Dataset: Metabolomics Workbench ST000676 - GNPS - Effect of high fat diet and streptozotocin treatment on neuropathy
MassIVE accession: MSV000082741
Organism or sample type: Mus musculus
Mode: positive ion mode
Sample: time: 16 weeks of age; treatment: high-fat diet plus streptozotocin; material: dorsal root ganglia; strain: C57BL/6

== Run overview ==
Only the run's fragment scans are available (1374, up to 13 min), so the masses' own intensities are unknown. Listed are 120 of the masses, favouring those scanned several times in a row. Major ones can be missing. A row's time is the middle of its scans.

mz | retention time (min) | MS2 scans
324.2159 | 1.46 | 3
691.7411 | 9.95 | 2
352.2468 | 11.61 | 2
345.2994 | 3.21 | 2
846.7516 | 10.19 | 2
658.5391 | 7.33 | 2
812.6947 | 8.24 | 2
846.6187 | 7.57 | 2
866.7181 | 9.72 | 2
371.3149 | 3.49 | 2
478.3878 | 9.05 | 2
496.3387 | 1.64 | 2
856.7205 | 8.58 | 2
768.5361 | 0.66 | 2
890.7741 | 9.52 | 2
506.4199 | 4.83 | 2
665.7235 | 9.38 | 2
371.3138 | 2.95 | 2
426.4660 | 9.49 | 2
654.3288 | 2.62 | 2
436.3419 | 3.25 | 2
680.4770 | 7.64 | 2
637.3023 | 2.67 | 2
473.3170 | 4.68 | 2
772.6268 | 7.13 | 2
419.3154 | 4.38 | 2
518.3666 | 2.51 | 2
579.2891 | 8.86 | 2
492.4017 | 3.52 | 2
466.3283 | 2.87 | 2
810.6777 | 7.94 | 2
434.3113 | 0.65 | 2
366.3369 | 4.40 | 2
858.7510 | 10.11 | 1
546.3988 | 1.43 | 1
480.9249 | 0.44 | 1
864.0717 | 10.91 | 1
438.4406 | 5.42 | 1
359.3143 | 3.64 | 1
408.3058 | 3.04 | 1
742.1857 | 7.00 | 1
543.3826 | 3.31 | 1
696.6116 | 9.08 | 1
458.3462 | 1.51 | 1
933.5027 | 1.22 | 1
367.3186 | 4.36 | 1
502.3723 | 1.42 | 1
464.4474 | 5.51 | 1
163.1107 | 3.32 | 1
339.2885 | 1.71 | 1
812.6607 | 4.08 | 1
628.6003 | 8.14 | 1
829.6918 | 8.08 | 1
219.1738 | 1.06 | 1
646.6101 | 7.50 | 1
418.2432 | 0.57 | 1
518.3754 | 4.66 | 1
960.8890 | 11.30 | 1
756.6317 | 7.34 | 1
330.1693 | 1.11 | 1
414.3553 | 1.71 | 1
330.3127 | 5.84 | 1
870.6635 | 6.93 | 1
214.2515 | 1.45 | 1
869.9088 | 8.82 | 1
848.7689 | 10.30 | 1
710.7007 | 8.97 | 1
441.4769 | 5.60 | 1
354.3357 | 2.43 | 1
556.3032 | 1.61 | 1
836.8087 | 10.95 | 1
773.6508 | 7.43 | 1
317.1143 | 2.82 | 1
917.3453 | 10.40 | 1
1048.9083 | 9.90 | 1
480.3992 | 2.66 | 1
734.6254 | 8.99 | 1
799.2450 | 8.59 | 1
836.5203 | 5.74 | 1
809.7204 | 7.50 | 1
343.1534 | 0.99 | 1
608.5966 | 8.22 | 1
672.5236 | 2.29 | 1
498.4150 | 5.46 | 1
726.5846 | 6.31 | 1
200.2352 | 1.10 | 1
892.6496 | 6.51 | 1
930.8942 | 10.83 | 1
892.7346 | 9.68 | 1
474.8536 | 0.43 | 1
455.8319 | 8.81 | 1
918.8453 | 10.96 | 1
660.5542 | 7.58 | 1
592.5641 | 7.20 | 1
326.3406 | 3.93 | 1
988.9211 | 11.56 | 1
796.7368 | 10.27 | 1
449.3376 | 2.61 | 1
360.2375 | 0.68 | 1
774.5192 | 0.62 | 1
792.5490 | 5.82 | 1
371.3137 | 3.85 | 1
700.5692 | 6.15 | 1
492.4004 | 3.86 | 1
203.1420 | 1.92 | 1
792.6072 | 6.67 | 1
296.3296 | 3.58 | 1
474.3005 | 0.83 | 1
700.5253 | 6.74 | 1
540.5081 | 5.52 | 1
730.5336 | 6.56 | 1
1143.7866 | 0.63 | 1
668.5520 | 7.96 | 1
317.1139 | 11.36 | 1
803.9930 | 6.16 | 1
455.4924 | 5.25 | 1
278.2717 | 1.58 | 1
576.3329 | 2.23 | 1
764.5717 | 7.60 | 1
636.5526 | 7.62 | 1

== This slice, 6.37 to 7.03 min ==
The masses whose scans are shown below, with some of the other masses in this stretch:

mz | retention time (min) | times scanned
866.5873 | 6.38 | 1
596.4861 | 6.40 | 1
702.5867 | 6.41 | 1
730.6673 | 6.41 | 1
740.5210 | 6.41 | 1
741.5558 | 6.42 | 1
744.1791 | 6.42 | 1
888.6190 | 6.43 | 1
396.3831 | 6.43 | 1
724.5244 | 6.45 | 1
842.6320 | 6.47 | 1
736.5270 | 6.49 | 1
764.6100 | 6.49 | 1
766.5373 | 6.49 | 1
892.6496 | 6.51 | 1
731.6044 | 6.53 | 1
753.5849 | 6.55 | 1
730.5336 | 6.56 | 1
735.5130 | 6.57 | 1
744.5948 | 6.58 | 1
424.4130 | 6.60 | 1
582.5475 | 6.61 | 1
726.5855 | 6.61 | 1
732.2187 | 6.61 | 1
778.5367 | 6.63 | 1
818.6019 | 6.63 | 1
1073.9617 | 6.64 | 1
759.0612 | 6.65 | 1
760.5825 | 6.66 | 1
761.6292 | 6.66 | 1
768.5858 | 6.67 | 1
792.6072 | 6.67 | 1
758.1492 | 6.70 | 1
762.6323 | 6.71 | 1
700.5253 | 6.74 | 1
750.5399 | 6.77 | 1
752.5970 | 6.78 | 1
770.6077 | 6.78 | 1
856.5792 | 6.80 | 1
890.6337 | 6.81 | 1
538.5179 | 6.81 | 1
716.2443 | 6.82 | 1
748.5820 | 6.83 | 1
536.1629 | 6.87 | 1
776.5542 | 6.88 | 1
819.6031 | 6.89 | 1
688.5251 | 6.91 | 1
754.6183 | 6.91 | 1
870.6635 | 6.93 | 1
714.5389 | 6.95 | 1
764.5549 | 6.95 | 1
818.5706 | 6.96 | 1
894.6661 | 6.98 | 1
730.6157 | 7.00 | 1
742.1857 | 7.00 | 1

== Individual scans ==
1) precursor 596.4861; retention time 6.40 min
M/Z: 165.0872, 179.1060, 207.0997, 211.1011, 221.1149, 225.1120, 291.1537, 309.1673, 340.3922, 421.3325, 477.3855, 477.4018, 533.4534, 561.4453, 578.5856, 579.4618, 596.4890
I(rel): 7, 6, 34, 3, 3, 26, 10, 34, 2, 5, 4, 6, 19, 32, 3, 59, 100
Mass differences fit NH3 to 579.4618. Peaks explained: 579.4618 C35H63O6+, 533.4534 C34H61O4+, 421.3325 C26H45O4+, 309.1673 C17H25O5+, 225.1120 C12H17O4+, 179.1060 C11H15O2+. Ion formula probably C35H66NO6+. Estimated probability 0.66.

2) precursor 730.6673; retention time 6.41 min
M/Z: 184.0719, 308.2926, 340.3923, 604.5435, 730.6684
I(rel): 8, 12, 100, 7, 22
Tentative formulas, best first: C47H88NO4+, score 0.64. Under C47H88NO4+: fragment formulas: 340.3923 C23H50N+, 308.2926 C20H38NO+. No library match.

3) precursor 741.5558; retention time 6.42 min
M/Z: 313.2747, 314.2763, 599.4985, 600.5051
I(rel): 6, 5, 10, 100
Ion formula probably C42H79NO7P+. The selected precursor is its M+1 isotope peak. Estimated probability 0.76.

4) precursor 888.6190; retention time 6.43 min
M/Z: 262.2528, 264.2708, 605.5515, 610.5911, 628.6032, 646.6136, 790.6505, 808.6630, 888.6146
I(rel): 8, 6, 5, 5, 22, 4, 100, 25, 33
Mass differences fit SO3 to 808.6630. A weak lead: SHexCer 42:3;O2, C48H89NO11S, [M+H]+. Estimated probability 0.99.

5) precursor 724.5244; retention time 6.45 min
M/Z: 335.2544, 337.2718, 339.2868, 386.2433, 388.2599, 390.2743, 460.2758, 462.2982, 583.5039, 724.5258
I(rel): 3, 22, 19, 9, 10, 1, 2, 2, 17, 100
Mass differences fit C2H8NO4P to 583.5039. Assigned ions: 339.2868 C21H39O3+, 337.2718 C21H37O3+. A weak lead: PE O-36:5, C41H74NO7P, [M+H]+. Estimated probability 0.64.

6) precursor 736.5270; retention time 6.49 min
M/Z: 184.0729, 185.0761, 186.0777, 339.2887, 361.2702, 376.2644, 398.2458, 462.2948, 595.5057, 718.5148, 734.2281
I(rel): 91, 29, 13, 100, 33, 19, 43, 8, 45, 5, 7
Mass differences fit C2H8NO4P to 595.5057. Ion formula probably C42H75NO7P+. Estimated probability 0.78.

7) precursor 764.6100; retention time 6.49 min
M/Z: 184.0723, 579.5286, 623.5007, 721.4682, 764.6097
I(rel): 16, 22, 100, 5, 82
Assigned product ions: 623.5007 C34H72O7P+, 184.0723 C5H15NO4P+. A weak lead: PC O-34:0;O, C42H86NO8P, [M+H]+. Estimated probability 0.62.

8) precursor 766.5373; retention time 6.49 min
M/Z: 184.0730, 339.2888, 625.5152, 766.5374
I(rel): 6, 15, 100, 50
Ion formula C43H77NO8P+; adduct and structure open.

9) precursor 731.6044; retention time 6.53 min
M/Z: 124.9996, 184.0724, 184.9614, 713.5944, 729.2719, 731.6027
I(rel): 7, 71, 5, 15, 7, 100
Assigned product ions: 713.5944 C41H82N2O5P+, 184.0724 C5H15NO4P+. Fragments are those of a sphingomyelin. Mass fits SM 36:1;O2, C41H83N2O6P, as [M+H]+. Sum composition; the individual chains are not resolved.

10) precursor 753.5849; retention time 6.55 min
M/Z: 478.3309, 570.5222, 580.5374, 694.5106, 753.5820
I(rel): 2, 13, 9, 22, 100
Appears at about the same time as scan 9, and the two masses fit one molecule, C41H83N2O6P, as [M+H]+ there and [M+Na]+ here. That would make the ion C41H83N2NaO6P+.

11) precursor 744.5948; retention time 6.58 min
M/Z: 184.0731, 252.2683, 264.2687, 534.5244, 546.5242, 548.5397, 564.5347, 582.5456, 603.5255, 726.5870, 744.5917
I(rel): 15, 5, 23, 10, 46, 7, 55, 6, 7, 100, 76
Mass differences fit H2O to 726.5870, C6H12O6 to 564.5347. Assigned ions: 726.5870 C42H80NO8+, 564.5347 C36H70NO3+, 546.5242 C36H68NO2+, 264.2687 C18H34N+. A weak lead: HexCer 36:1;O3, C42H81NO9, [M+H]+. Estimated probability 0.54.

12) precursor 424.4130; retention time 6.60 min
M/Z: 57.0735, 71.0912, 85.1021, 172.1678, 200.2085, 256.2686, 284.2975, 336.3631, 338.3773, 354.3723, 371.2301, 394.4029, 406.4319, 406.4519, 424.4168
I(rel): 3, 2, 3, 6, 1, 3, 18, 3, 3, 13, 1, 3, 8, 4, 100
Mass differences fit CH2O to 394.4029. Ion formula probably C27H54NO2+. The call may need more than this one scan.

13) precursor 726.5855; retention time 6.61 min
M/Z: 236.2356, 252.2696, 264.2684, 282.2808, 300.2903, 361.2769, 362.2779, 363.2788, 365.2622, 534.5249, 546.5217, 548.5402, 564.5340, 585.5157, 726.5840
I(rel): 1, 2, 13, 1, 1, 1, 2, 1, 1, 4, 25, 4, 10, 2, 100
Elutes with scan 11, and together they fit one molecule, C42H81NO9, as [M+H]+ there and [M+H-H2O]+ here. From this scan alone: Fragment formulas: 564.5340 C36H70NO3+, 548.5402 C36H70NO2+, 546.5217 C36H68NO2+, 264.2684 C18H34N+. hexosylceramide; HexCer 18:1;O2/18:1; C42H79NO8; [M+H]+.

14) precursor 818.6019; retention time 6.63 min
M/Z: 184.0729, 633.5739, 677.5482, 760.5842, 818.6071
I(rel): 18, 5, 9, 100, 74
Ion formula probably C48H85NO7P+. A better scan would help confirm this. Much of the strong signal is not assigned to this ion.

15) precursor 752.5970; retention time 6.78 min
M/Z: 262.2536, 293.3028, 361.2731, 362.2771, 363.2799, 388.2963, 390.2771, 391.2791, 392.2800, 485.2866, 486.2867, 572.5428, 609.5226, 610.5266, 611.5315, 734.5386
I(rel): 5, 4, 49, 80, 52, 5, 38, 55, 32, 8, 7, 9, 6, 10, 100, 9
Ion formula probably C42H83NNaO8+. A better scan would help confirm this. Estimated probability 0.75.

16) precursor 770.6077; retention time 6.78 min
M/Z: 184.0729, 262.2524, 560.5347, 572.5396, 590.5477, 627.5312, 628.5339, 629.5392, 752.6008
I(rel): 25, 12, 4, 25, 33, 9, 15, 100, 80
Mass differences fit H2O to 752.6008, C6H12O6 to 590.5477. Ion formula probably C44H84NO9+. A better scan would help confirm this. Estimated probability 0.90.

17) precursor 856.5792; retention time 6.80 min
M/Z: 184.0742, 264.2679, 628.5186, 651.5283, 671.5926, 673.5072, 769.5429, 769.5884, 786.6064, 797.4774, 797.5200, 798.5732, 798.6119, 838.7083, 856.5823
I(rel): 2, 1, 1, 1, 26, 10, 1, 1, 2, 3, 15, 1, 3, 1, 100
Probably PC 40:6, C48H84NO8P, as [M+Na]+. A better scan would help confirm this. Estimated probability 0.85.

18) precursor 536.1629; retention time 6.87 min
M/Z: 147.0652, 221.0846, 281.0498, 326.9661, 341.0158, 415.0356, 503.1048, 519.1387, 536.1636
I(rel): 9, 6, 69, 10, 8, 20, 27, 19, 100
Reads as siloxane background ion. Estimated probability 0.95.

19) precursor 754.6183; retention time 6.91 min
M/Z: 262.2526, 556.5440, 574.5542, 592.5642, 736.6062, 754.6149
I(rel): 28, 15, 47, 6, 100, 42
Mass differences fit H2O to 736.6062, C6H12O6 to 574.5542. Assigned product ions: 736.6062 C44H82NO7+, 574.5542 C38H72NO2+. A weak lead: HexCer 38:2;O2, C44H83NO8, [M+H]+. Estimated probability 0.65.

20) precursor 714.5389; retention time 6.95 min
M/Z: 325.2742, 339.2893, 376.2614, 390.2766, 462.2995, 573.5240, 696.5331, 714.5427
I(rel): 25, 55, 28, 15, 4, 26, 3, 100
Mass differences fit C2H8NO4P to 573.5240. Peaks explained: 573.5240 C38H69O3+, 339.2893 C21H39O3+. Ion formula probably C40H77NO7P+.

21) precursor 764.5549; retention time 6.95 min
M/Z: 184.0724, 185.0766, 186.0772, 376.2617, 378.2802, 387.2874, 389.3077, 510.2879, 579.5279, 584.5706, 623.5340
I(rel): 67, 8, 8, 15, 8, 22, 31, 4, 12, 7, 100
Mass differences fit C2H8NO4P to 623.5340. Fragments: 387.2874 C25H39O3+, 184.0724 C5H15NO4P+. Ion formula C44H79NO7P+; adduct and structure open. Estimated probability 0.93. Class: Glycerophospholipids.

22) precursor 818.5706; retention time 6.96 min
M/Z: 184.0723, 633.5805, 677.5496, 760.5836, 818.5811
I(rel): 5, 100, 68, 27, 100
Mass differences fit C2H8NO4P to 677.5496. Ion formula probably C47H81NO8P+. A better scan would help confirm this. Estimated probability 0.56.

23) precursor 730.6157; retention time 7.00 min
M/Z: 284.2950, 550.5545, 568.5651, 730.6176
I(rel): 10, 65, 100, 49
Mass differences fit C6H10O5 to 568.5651, C6H12O6 to 550.5545. Fragment formulas: 568.5651 C36H74NO3+, 550.5545 C36H72NO2+, 284.2950 C18H38NO+. Probably HexCer 36:0;O2, C42H83NO8, as [M+H]+. Estimated probability 0.81.

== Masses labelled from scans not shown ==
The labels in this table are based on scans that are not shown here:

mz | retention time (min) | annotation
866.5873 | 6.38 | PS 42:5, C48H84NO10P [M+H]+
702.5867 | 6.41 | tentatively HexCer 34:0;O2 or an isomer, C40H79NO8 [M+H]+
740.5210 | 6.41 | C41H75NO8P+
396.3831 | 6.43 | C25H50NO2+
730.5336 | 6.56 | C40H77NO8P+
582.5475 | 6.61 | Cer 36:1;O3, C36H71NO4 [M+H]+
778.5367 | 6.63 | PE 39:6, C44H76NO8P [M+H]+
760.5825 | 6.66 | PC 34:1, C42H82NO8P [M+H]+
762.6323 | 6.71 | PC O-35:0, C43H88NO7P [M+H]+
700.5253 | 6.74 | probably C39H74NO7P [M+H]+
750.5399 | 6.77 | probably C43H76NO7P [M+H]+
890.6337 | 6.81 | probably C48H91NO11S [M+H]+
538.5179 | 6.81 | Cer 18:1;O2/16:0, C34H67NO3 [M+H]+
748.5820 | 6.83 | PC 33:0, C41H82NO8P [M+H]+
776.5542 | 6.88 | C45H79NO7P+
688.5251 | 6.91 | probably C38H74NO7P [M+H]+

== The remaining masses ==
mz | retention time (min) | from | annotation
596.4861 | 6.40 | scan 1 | tentatively C35H66NO6+
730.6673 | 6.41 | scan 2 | no label
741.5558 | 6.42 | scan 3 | perhaps an isotope peak of C42H79NO7P+
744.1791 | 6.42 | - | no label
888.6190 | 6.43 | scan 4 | tentatively SHexCer 42:3;O2, C48H89NO11S [M+H]+
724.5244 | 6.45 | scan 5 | tentatively PE O-36:5, C41H74NO7P [M+H]+
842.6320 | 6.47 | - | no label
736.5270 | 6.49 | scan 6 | tentatively C42H75NO7P+
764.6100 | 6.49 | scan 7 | tentatively PC O-34:0;O, C42H86NO8P [M+H]+
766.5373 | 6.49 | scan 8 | probably C43H77NO8P+
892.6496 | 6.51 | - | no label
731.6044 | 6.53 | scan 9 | SM 36:1;O2, C41H83N2O6P [M+H]+
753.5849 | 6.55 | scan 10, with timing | probably [M+Na]+ of the molecule that gives 731.6044 (SM 36:1;O2)
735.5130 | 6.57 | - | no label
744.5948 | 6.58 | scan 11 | tentatively HexCer 36:1;O3, C42H81NO9 [M+H]+
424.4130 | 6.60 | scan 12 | tentatively C27H54NO2+
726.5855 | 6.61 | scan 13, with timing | HexCer 18:1;O2/18:1, C42H79NO8 [M+H]+, though it may just be [M+H-H2O]+ of the molecule that gives 744.5948 (tentatively HexCer 36:1;O3)
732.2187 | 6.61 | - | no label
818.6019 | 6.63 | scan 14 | tentatively C48H85NO7P+ (the spectrum may be mixed)
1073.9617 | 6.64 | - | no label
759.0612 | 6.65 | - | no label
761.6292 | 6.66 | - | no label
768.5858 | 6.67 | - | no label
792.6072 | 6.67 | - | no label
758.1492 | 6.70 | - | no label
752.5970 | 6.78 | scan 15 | tentatively C42H83NNaO8+
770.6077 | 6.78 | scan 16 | tentatively C44H84NO9+
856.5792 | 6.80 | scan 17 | likely PC 40:6, C48H84NO8P [M+Na]+
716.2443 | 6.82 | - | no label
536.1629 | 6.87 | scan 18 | probably a siloxane background ion
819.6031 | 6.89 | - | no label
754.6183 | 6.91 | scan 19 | tentatively HexCer 38:2;O2, C44H83NO8 [M+H]+
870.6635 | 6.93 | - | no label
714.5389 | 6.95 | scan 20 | tentatively C40H77NO7P+
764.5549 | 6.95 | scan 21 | C44H79NO7P+
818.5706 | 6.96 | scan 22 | tentatively C47H81NO8P+
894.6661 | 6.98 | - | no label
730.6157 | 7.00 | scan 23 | likely HexCer 36:0;O2, C42H83NO8 [M+H]+
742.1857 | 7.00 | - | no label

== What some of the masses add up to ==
- At 6.53 min, 2 masses probably come from one molecule, SM 36:1;O2 (C41H83N2O6P): 731.6044 [M+H]+ and 753.5849 [M+Na]+.